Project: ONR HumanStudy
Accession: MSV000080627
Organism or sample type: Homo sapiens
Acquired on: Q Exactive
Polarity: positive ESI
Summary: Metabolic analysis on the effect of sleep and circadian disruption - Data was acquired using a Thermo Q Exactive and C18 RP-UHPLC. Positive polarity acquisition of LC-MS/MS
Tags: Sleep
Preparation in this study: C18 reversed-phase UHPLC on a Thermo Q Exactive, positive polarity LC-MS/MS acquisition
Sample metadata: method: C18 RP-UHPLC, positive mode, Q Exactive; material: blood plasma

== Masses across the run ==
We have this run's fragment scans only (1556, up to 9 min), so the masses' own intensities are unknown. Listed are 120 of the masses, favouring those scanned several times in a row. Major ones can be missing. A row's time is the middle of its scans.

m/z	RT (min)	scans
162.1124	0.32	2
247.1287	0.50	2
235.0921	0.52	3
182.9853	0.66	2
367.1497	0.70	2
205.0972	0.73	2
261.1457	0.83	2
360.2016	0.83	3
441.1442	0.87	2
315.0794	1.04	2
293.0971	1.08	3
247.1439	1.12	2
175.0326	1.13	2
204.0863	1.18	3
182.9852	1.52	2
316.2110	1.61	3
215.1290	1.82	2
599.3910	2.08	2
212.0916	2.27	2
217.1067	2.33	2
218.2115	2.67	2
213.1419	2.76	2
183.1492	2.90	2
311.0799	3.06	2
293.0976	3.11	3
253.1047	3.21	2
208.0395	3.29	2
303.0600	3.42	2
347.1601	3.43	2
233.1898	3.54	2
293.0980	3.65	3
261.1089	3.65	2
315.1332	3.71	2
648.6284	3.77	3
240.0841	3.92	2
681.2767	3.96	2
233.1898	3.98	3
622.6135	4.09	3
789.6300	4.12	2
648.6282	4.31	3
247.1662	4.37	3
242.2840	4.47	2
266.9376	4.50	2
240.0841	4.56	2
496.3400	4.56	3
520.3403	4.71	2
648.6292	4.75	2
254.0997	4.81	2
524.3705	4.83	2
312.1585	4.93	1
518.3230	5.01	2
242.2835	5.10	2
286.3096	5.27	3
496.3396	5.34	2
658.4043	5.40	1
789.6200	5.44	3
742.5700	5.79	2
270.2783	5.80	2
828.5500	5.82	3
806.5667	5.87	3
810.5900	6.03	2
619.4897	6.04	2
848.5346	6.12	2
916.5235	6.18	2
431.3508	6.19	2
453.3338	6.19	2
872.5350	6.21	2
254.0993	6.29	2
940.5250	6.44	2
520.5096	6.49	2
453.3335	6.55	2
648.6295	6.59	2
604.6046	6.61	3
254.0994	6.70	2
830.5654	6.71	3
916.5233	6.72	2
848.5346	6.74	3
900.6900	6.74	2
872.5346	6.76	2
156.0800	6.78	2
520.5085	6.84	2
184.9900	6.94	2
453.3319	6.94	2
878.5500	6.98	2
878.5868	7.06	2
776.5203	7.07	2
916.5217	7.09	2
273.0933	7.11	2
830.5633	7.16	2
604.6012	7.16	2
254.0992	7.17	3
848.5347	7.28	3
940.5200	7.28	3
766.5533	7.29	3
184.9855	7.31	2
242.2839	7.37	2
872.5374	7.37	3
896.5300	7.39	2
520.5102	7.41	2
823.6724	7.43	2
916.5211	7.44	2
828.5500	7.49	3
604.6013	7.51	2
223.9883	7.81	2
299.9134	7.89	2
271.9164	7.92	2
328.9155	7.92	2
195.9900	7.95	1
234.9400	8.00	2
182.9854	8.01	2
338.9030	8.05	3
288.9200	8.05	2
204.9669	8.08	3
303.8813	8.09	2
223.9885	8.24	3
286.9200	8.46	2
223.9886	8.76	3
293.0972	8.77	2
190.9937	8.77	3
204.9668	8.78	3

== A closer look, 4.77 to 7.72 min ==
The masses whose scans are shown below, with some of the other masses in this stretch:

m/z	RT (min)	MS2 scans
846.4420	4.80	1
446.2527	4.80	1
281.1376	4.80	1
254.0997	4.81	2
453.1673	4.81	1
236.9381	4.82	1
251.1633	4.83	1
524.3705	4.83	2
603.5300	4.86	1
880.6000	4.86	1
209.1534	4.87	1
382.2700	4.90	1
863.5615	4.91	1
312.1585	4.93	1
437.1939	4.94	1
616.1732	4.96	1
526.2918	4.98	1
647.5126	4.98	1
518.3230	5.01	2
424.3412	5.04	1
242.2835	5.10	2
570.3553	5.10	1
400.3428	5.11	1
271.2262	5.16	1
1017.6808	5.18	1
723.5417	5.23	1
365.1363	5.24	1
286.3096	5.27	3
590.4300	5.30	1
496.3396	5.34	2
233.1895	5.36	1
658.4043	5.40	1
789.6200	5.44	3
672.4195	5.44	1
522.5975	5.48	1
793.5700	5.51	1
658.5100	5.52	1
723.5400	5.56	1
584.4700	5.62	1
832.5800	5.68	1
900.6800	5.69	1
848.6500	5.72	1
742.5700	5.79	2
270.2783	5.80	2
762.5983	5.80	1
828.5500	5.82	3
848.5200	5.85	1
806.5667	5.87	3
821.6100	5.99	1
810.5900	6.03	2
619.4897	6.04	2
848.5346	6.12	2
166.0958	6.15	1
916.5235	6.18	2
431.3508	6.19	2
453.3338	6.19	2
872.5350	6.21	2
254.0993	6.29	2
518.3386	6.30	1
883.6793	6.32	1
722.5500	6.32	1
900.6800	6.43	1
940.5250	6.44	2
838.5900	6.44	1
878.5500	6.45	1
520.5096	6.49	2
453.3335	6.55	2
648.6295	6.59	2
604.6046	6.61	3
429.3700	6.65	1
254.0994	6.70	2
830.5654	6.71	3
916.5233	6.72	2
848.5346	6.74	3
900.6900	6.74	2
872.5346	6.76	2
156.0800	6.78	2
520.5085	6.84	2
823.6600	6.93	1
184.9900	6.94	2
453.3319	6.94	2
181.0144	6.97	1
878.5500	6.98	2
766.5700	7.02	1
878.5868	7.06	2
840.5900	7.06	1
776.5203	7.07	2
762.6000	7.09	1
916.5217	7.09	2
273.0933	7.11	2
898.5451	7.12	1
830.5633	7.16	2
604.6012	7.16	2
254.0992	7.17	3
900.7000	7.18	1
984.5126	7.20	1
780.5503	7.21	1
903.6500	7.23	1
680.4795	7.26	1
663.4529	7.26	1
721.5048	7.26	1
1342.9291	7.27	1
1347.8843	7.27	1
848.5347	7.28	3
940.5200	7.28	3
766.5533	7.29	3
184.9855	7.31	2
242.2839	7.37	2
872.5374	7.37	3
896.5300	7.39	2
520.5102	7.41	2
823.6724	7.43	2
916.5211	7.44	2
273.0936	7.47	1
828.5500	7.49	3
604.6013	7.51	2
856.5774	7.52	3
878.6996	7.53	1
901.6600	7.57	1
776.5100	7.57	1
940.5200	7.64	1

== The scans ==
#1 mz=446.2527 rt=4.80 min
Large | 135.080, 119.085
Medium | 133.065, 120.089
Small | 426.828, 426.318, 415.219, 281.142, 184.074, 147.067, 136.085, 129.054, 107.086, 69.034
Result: Likely formula C25H32O6 ([M+NH4]+, ion C25H36NO6+).
Assigned peaks:
- 69.034 C4H5O+
- 107.086 C8H11+
- 119.085 C9H11+
- 129.054 C6H9O3+
- 133.065 C9H9O+
- 135.080 C9H11O+
Ranked candidates for C25H32O6 [M+NH4]+:
- Cc1ccc(C2OC(C(O)CO)C3OC(c4ccc(C)c(C)c4)OC(C)C3O2)cc1C (0.13)
- Cc1ccc(C2OC3COC(c4ccc(C(C)C)cc4)OC3C(C(O)CO)O2)cc1C (0.09)
- Cc1ccc(C2OCC3OC(c4ccc(C(C)C)cc4)OC(C(O)CO)C3O2)cc1C (0.05)
- something else (0.73)

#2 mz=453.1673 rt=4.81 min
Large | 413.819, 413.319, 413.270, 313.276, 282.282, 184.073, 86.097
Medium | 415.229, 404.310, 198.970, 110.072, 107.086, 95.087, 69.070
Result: Small ions: 107.086 C8H11+, 86.097 C5H12N+, 69.070 C5H9+.

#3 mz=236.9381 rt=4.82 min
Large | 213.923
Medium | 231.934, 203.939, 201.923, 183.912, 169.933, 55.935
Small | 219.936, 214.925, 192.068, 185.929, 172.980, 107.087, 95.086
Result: Reads as inorganic or metal-containing ion.

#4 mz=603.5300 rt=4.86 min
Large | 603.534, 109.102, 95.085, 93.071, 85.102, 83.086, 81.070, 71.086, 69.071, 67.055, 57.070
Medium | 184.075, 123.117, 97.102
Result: Likely formula C39H72O5 ([M+H-H2O]+, ion C39H71O4+). Class: Glycerolipids.
Assigned peaks:
- 57.070 C4H9+
- 67.055 C5H7+
- 69.071 C5H9+
- 71.086 C5H11+
- 81.070 C6H9+
- 83.086 C6H11+
- 85.102 C6H13+
- 93.071 C7H9+
- 95.085 C7H11+
- 97.102 C7H13+
- 123.117 C9H15+
- 603.534 C39H71O4+ (precursor)

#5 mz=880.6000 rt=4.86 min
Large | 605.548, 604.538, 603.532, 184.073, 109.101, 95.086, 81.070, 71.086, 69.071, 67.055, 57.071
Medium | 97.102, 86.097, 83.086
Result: Ion formula probably C49H87NO10P+. A better scan would help confirm this.
Assigned peaks:
- 57.071 C4H9+
- 67.055 C5H7+
- 69.071 C5H9+
- 71.086 C5H11+
- 81.070 C6H9+
- 83.086 C6H11+
- 86.097 C5H12N+
- 95.086 C7H11+
- 97.102 C7H13+
- 109.101 C8H13+
- 184.073 C5H15NO4P+
- 603.532 C39H71O4+
- 605.548 C39H73O4+

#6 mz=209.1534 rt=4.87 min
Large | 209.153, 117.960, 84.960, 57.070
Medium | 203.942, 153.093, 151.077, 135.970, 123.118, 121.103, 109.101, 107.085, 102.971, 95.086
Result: Ion formula C13H21O2+; adduct and structure open.

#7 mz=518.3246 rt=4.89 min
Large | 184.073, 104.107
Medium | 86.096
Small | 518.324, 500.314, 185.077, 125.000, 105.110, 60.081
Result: Level 3: LPC 18:3 | C26H48NO7P | [M+H]+.
Assigned peaks:
- 60.081 C3H10N+
- 86.096 C5H12N+
- 104.107 C5H14NO+
- 125.000 C2H6O4P+
- 184.073 C5H15NO4P+
- 518.324 C26H49NO7P+ (precursor)

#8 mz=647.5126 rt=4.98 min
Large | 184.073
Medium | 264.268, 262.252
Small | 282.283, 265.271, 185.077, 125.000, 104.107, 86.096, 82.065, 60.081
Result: Lipid: SM 30:1;O2 (C35H71N2O6P, [M+H]+).
Assigned peaks:
- 82.065 C5H8N+
- 86.096 C5H12N+
- 125.000 C2H6O4P+
- 184.073 C5H15NO4P+
- 262.252 C18H32N+
- 264.268 C18H34N+

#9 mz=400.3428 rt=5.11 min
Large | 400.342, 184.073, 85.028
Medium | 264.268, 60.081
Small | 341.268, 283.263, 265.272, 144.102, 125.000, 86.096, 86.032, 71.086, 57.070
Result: [M+H]+ of CAR 16:0, C23H45NO4 (rule-based lipid annotation).
Assigned peaks:
- 57.070 C4H9+
- 60.081 C3H10N+
- 85.028 C4H5O2+
- 86.096 C5H12N+
- 264.268 C18H34N+
- 283.263 C18H35O2+
- 341.268 C20H37O4+
- 400.342 C23H46NO4+ (precursor)

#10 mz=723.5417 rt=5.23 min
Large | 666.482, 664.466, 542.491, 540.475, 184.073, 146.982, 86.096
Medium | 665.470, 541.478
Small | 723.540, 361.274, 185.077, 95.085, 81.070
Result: Ion formula C39H77N2NaO6P+; adduct and structure open. Class: Sphingolipids.
Assigned peaks:
- 81.070 C6H9+
- 86.096 C5H12N+
- 95.085 C7H11+
- 146.982 C2H5NaO4P+
- 664.466 C36H68NNaO6P+
- 666.482 C36H70NNaO6P+
- 723.540 C39H77N2NaO6P+ (precursor)

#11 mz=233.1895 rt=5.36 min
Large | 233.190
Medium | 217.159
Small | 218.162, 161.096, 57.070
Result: Ion formula C16H25O+; adduct and structure open.
Assigned peaks:
- 57.070 C4H9+
- 161.096 C11H13O+
- 217.159 C15H21O+
- 233.190 C16H25O+ (precursor)

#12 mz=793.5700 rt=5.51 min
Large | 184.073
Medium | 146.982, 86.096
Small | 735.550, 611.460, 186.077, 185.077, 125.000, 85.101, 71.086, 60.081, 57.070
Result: Small ions: 86.096 C5H12N+, 57.070 C4H9+.

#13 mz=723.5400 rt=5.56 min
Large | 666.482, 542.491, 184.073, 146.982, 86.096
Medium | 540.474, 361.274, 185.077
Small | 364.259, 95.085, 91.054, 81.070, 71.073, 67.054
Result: Ion formula C39H77N2NaO6P+; adduct and structure open.
Assigned peaks:
- 67.054 C5H7+
- 81.070 C6H9+
- 86.096 C5H12N+
- 91.054 C7H7+
- 95.085 C7H11+
- 146.982 C2H5NaO4P+
- 666.482 C36H70NNaO6P+

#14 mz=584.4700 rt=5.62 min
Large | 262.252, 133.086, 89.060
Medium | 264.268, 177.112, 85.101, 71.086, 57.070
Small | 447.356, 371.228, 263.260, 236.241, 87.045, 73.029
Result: Ion formula C30H66NO9+; adduct and structure open.
Assigned peaks:
- 57.070 C4H9+
- 71.086 C5H11+
- 73.029 C3H5O2+
- 85.101 C6H13+
- 87.045 C4H7O2+
- 89.060 C4H9O2+
- 133.086 C6H13O3+
- 177.112 C8H17O4+
- 262.252 C18H32N+
- 264.268 C18H34N+
- 371.228 C16H35O9+

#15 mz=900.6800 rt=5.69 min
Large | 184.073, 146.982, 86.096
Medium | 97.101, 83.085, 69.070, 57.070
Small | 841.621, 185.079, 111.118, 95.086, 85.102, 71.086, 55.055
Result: Ion formula C52H96NNaO7P+; adduct and structure open. Another ion of the same compound would help confirm this.
Assigned peaks:
- 55.055 C4H7+
- 57.070 C4H9+
- 69.070 C5H9+
- 71.086 C5H11+
- 83.085 C6H11+
- 85.102 C6H13+
- 86.096 C5H12N+
- 95.086 C7H11+
- 97.101 C7H13+
- 146.982 C2H5NaO4P+

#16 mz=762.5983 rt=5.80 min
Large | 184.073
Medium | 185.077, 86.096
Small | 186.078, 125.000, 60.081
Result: Lipid: PC 34:0 (C42H84NO8P, [M+H]+). Only the total of carbons and double bonds is known.
Assigned peaks:
- 86.096 C5H12N+
- 125.000 C2H6O4P+
- 184.073 C5H15NO4P+

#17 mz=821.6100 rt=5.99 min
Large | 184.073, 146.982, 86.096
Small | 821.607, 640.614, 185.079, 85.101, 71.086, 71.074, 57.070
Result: Small ions: 86.096 C5H12N+, 57.070 C4H9+.

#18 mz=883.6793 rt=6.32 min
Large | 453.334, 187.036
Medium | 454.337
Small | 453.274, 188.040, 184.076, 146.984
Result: Ion formula C56H92NaO6+; adduct and structure open. Another ion of the same compound would help confirm this.
Assigned peaks:
- 187.036 C9H8NaO3+

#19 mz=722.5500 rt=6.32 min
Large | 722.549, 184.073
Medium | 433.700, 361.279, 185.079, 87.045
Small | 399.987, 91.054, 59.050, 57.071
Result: Small ions: 91.054 C7H7+, 87.045 C4H7O2+, 59.050 C3H7O+, 57.071 C4H9+.

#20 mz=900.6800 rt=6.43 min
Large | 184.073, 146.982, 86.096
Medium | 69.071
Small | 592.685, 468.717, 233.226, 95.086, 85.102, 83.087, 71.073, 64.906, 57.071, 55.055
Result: Ion formula C52H96NNaO7P+; adduct and structure open. Another ion of the same compound would help confirm this.
Assigned peaks:
- 55.055 C4H7+
- 57.071 C4H9+
- 69.071 C5H9+
- 85.102 C6H13+
- 86.096 C5H12N+
- 95.086 C7H11+
- 146.982 C2H5NaO4P+
- 233.226 C17H29+

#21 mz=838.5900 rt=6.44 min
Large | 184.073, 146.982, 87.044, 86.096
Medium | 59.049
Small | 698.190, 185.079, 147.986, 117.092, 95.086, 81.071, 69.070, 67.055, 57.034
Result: Small ions: 87.044 C4H7O2+, 86.096 C5H12N+, 59.049 C3H7O+.

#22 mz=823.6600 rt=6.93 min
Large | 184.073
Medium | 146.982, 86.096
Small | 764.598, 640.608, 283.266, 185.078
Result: Ion formula probably C46H93N2NaO6P+.
Assigned peaks:
- 86.096 C5H12N+
- 146.982 C2H5NaO4P+

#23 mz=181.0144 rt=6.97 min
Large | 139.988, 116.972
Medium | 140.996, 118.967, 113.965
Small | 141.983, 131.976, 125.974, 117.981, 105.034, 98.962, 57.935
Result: Reads as inorganic or metal-containing ion.

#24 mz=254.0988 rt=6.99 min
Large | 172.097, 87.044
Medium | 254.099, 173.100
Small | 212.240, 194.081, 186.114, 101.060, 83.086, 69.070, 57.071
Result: [M+Na]+ of C10H17NO5; best candidate, uncertain: 2-[acetyl(2-acetyloxyethyl)amino]ethyl acetate, CC(=O)OCCN(CCOC(C)=O)C(C)=O.
Assigned peaks:
- 83.086 C6H11+
- 87.044 C4H7O2+
- 172.097 C8H14NO3+
- 194.081 C10H12NO3+
- 254.099 C10H17NNaO5+ (precursor)
Ranked candidates for C10H17NO5 [M+Na]+:
- 2-[acetyl(2-acetyloxyethyl)amino]ethyl acetate, CC(=O)OCCN(CCOC(C)=O)C(C)=O (0.64)
- something else (0.36)

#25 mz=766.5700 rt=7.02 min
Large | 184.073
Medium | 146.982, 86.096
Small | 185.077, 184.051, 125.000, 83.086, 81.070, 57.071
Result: Ion formula probably C44H81NO7P+.
Assigned peaks:
- 86.096 C5H12N+
- 125.000 C2H6O4P+
- 184.073 C5H15NO4P+

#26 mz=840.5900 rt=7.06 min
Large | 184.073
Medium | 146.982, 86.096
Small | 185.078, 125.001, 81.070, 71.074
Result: Ion formula probably C48H84NNaO7P+. A better scan would help confirm this.
Assigned peaks:
- 86.096 C5H12N+
- 146.982 C2H5NaO4P+

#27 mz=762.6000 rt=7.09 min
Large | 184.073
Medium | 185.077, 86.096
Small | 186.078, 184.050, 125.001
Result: Level 3: PC 34:0 | C42H84NO8P | [M+H]+.
Assigned peaks:
- 86.096 C5H12N+
- 184.073 C5H15NO4P+

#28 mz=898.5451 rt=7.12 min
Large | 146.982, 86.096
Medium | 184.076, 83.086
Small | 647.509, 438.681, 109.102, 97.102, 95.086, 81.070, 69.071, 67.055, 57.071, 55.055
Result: Small ions: 95.086 C7H11+, 86.096 C5H12N+, 83.086 C6H11+, 81.070 C6H9+, 69.071 C5H9+, 67.055 C5H7+.

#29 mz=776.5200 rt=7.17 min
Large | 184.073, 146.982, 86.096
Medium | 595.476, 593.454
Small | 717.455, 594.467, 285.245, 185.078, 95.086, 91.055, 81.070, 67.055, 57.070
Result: Likely formula C42H76NO8P ([M+Na]+, ion C42H76NNaO8P+). Class: Glycerophospholipids.
Assigned peaks:
- 57.070 C4H9+
- 81.070 C6H9+
- 86.096 C5H12N+
- 91.055 C7H7+
- 95.086 C7H11+
- 146.982 C2H5NaO4P+

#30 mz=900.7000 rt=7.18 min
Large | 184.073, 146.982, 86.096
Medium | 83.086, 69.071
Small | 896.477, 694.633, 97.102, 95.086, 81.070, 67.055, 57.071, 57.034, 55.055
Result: Small ions: 97.102 C7H13+, 95.086 C7H11+, 86.096 C5H12N+, 83.086 C6H11+, 81.070 C6H9+, 69.071 C5H9+, 57.071 C4H9+, 55.055 C4H7+.

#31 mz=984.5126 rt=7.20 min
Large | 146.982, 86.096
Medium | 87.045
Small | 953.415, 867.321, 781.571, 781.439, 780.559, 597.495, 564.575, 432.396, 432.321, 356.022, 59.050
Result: Small ions: 87.045 C4H7O2+, 86.096 C5H12N+, 59.050 C3H7O+. Possible markers: 86.096 (leucine or isoleucine immonium).

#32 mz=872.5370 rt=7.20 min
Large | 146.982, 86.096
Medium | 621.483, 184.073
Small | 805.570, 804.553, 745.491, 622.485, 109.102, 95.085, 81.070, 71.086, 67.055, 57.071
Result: Small ions: 95.085 C7H11+, 86.096 C5H12N+, 81.070 C6H9+, 67.055 C5H7+.

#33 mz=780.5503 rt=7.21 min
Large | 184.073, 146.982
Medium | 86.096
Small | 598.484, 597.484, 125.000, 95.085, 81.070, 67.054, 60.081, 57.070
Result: Tentatively the lipid PC 36:5 (C44H78NO8P, [M+H]+).
Assigned peaks:
- 86.096 C5H12N+
- 125.000 C2H6O4P+
- 184.073 C5H15NO4P+

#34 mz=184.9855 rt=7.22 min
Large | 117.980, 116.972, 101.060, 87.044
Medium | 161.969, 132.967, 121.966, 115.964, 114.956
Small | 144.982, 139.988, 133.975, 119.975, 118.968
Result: Reads as inorganic or metal-containing ion.

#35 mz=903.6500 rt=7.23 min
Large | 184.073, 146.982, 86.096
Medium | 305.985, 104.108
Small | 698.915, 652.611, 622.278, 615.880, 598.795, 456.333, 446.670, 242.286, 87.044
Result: Small ions: 104.108 C5H14NO+, 86.096 C5H12N+.

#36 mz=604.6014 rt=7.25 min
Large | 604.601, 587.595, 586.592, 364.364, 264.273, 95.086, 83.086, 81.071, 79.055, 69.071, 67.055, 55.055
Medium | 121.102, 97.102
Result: Tentatively the lipid Cer 40:1;O2 (C40H79NO3, [M+H-H2O]+).
Assigned peaks:
- 55.055 C4H7+
- 67.055 C5H7+
- 69.071 C5H9+
- 79.055 C6H7+
- 81.071 C6H9+
- 83.086 C6H11+
- 95.086 C7H11+
- 97.102 C7H13+
- 586.592 C40H76NO+
- 604.601 C40H78NO2+ (precursor)

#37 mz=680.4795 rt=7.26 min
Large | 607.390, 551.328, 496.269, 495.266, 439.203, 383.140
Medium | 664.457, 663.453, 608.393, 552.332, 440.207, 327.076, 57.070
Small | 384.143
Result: [M+NH4]+ of C42H63O4P, probably Tris(2,4-di-tert-butylphenyl)phosphate, CC(C)(C)c1ccc(OP(=O)(Oc2ccc(C(C)(C)C)cc2C(C)(C)C)Oc2ccc(C(C)(C)C)cc2C(C)(C)C)c(C(C)(C)C)c1. Class: Organic phosphoric acids and derivatives.
Assigned peaks:
- 57.070 C4H9+ from *C(C)(C)C
- 327.076 C18H16O4P+
- 383.140 C22H24O4P+
- 439.203 C26H32O4P+
- 495.266 C30H40O4P+
- 551.328 C34H48O4P+
- 607.390 C38H56O4P+
- 663.453 C42H64O4P+
Ranked candidates for C42H63O4P [M+NH4]+:
- Tris(2,4-di-tert-butylphenyl)phosphate, CC(C)(C)c1ccc(OP(=O)(Oc2ccc(C(C)(C)C)cc2C(C)(C)C)Oc2ccc(C(C)(C)C)cc2C(C)(C)C)c(C(C)(C)C)c1 (0.86)
- something else (0.14)

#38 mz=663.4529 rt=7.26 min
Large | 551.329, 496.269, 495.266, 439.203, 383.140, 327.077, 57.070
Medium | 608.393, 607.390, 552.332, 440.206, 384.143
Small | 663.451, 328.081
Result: Appears at about the same time as scan 37, and the two masses fit one molecule, C42H63O4P, as [M+NH4]+ there and [M+H]+ here. Putatively Tris(2,4-di-tert-butylphenyl)phosphate (C42H63O4P, [M+H]+): CC(C)(C)c1ccc(OP(=O)(Oc2ccc(C(C)(C)C)cc2C(C)(C)C)Oc2ccc(C(C)(C)C)cc2C(C)(C)C)c(C(C)(C)C)c1.
Assigned peaks:
- 327.077 C18H16O4P+
- 383.140 C22H24O4P+
- 439.203 C26H32O4P+
- 495.266 C30H40O4P+
- 551.329 C34H48O4P+
- 607.390 C38H56O4P+
- 663.451 C42H64O4P+ (precursor)

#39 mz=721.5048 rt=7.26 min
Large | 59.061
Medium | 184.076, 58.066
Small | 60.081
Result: Ion formula probably C44H70N2O4P+. Another ion of the same compound would help confirm this.
Assigned peaks:
- 58.066 C3H8N+
- 59.061 C2H7N2+
- 60.081 C3H10N+
- 184.076 C12H10NO+

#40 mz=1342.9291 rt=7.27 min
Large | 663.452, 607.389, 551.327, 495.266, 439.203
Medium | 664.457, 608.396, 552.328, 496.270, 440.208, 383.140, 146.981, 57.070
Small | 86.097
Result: Elutes with scan 37, and the two masses fit one molecule, C42H63O4P, as [M+NH4]+ there and [2M+NH4]+ here. The ion is then C84H130NO8P2+.

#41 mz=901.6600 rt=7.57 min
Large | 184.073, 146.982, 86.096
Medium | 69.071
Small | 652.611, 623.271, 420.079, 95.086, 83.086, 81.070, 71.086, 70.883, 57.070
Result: Small ions: 95.086 C7H11+, 86.096 C5H12N+, 83.086 C6H11+, 69.071 C5H9+, 57.070 C4H9+.

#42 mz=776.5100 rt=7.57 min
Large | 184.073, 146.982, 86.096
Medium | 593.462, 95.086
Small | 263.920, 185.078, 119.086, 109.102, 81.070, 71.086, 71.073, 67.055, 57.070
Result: Small ions: 95.086 C7H11+, 86.096 C5H12N+, 81.070 C6H9+, 67.055 C5H7+.

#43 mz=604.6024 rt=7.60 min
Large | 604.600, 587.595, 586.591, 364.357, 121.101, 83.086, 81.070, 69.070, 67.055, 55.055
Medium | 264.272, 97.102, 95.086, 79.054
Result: Formula only (level 4): ion C40H78NO2+; adduct uncertain.
Assigned peaks:
- 55.055 C4H7+
- 67.055 C5H7+
- 69.070 C5H9+
- 79.054 C6H7+
- 81.070 C6H9+
- 83.086 C6H11+
- 95.086 C7H11+
- 121.101 C9H13+
- 364.357 C24H46NO+
- 586.591 C40H76NO+
- 604.600 C40H78NO2+ (precursor)

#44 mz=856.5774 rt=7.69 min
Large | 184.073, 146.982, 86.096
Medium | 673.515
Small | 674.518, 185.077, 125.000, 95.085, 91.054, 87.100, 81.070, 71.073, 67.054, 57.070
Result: Ion formula C48H84NNaO8P+; adduct and structure open.
Assigned peaks:
- 67.054 C5H7+
- 81.070 C6H9+
- 86.096 C5H12N+
- 91.054 C7H7+
- 95.085 C7H11+
- 146.982 C2H5NaO4P+

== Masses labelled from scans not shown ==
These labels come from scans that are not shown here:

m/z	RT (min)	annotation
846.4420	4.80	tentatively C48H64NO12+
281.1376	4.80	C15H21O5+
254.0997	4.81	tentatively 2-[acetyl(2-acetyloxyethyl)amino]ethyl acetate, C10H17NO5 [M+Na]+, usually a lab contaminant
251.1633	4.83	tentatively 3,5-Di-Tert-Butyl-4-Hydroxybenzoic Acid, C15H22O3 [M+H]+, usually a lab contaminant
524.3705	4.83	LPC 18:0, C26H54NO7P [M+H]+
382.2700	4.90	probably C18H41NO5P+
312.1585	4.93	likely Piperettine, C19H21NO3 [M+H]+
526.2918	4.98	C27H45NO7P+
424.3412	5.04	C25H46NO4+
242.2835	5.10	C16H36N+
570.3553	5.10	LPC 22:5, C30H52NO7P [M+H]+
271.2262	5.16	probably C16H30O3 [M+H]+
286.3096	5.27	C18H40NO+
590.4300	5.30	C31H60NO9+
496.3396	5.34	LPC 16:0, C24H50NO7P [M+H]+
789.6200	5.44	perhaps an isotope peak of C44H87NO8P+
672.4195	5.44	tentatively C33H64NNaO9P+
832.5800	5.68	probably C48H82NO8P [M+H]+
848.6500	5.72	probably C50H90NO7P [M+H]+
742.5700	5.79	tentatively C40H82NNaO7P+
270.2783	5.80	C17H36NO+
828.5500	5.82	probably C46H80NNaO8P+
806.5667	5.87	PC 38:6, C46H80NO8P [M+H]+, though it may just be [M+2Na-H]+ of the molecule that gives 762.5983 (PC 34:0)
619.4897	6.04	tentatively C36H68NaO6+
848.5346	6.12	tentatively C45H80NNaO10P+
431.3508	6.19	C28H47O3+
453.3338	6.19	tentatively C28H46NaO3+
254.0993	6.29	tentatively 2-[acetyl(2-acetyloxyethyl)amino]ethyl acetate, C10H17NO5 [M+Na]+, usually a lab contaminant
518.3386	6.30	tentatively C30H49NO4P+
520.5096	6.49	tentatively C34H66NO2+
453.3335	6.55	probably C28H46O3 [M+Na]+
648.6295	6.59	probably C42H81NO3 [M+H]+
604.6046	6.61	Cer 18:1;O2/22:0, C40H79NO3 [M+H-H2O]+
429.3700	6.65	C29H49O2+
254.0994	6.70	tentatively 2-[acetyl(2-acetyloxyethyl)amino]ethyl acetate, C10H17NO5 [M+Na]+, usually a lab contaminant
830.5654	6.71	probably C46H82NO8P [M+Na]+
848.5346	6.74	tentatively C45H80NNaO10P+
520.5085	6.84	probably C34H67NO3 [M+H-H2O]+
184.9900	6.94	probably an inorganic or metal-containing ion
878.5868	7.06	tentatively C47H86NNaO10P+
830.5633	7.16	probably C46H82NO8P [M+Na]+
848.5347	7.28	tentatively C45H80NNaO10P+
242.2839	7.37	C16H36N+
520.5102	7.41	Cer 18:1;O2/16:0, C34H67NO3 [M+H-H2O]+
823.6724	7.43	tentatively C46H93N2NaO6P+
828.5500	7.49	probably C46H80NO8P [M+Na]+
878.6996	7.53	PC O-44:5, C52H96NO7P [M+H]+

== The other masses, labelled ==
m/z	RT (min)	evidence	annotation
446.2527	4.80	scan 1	probably C25H32O6 [M+NH4]+
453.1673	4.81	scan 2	unknown
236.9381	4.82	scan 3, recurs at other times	probably an inorganic or metal-containing ion (perhaps background, or a peak's tail)
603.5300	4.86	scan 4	probably C39H72O5 [M+H-H2O]+
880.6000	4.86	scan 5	tentatively C49H87NO10P+
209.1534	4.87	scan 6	probably C13H21O2+
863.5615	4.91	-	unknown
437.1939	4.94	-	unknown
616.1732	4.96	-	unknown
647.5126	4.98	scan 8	SM 30:1;O2, C35H71N2O6P [M+H]+
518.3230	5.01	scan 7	LPC 18:3, C26H48NO7P [M+H]+
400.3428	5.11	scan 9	CAR 16:0, C23H45NO4 [M+H]+
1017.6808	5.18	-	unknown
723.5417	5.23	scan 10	C39H77N2NaO6P+
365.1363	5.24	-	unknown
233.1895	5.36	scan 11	C16H25O+
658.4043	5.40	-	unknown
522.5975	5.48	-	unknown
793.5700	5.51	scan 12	unknown
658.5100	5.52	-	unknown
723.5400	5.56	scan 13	C39H77N2NaO6P+
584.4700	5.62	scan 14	C30H66NO9+
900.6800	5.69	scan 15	probably C52H96NNaO7P+
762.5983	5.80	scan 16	PC 34:0, C42H84NO8P [M+H]+
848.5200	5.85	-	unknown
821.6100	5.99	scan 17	unknown
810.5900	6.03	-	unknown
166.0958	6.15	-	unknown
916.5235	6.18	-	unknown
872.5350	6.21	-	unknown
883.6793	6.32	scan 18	probably C56H92NaO6+
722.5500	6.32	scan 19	unknown
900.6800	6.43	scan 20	probably C52H96NNaO7P+
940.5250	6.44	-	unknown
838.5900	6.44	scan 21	unknown
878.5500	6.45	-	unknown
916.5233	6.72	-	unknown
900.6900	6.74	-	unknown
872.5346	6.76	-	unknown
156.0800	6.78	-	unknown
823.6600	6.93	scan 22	tentatively C46H93N2NaO6P+
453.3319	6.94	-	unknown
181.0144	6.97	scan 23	probably an inorganic or metal-containing ion
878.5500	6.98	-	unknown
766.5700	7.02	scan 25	tentatively C44H81NO7P+
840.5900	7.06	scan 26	tentatively C48H84NNaO7P+
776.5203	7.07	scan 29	probably C42H76NO8P [M+Na]+
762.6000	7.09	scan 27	PC 34:0, C42H84NO8P [M+H]+
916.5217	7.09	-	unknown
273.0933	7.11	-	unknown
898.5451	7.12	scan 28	unknown
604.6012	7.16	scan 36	tentatively Cer 40:1;O2, C40H79NO3 [M+H-H2O]+
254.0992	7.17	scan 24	tentatively 2-[acetyl(2-acetyloxyethyl)amino]ethyl acetate, C10H17NO5 [M+Na]+, usually a lab contaminant
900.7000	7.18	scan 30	unknown
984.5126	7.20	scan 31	unknown
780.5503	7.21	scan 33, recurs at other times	tentatively PC 36:5, C44H78NO8P [M+H]+ (perhaps background, or a peak's tail)
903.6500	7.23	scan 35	unknown
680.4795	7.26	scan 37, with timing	probably [M+NH4]+ of the molecule that gives 663.4529 (putatively Tris(2,4-di-tert-butylphenyl)phosphate), usually a lab contaminant
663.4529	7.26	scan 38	putatively Tris(2,4-di-tert-butylphenyl)phosphate, C42H63O4P [M+H]+, usually a lab contaminant
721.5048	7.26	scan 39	tentatively C44H70N2O4P+
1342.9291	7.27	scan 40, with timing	probably [2M+NH4]+ of the molecule that gives 663.4529 (putatively Tris(2,4-di-tert-butylphenyl)phosphate), usually a lab contaminant
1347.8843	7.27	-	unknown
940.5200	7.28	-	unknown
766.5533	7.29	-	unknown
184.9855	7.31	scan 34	probably an inorganic or metal-containing ion
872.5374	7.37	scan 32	unknown
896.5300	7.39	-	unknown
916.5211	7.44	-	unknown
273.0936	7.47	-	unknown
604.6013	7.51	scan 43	C40H78NO2+
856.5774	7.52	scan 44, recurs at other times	C48H84NNaO8P+ (perhaps background, or a peak's tail)
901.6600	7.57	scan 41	unknown
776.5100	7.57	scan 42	unknown
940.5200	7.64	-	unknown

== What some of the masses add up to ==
- At 7.26 min, 3 masses probably come from one molecule, putatively Tris(2,4-di-tert-butylphenyl)phosphate (C42H63O4P), usually a lab contaminant: 663.4529 [M+H]+, 680.4795 [M+NH4]+ and 1342.9291 [2M+NH4]+.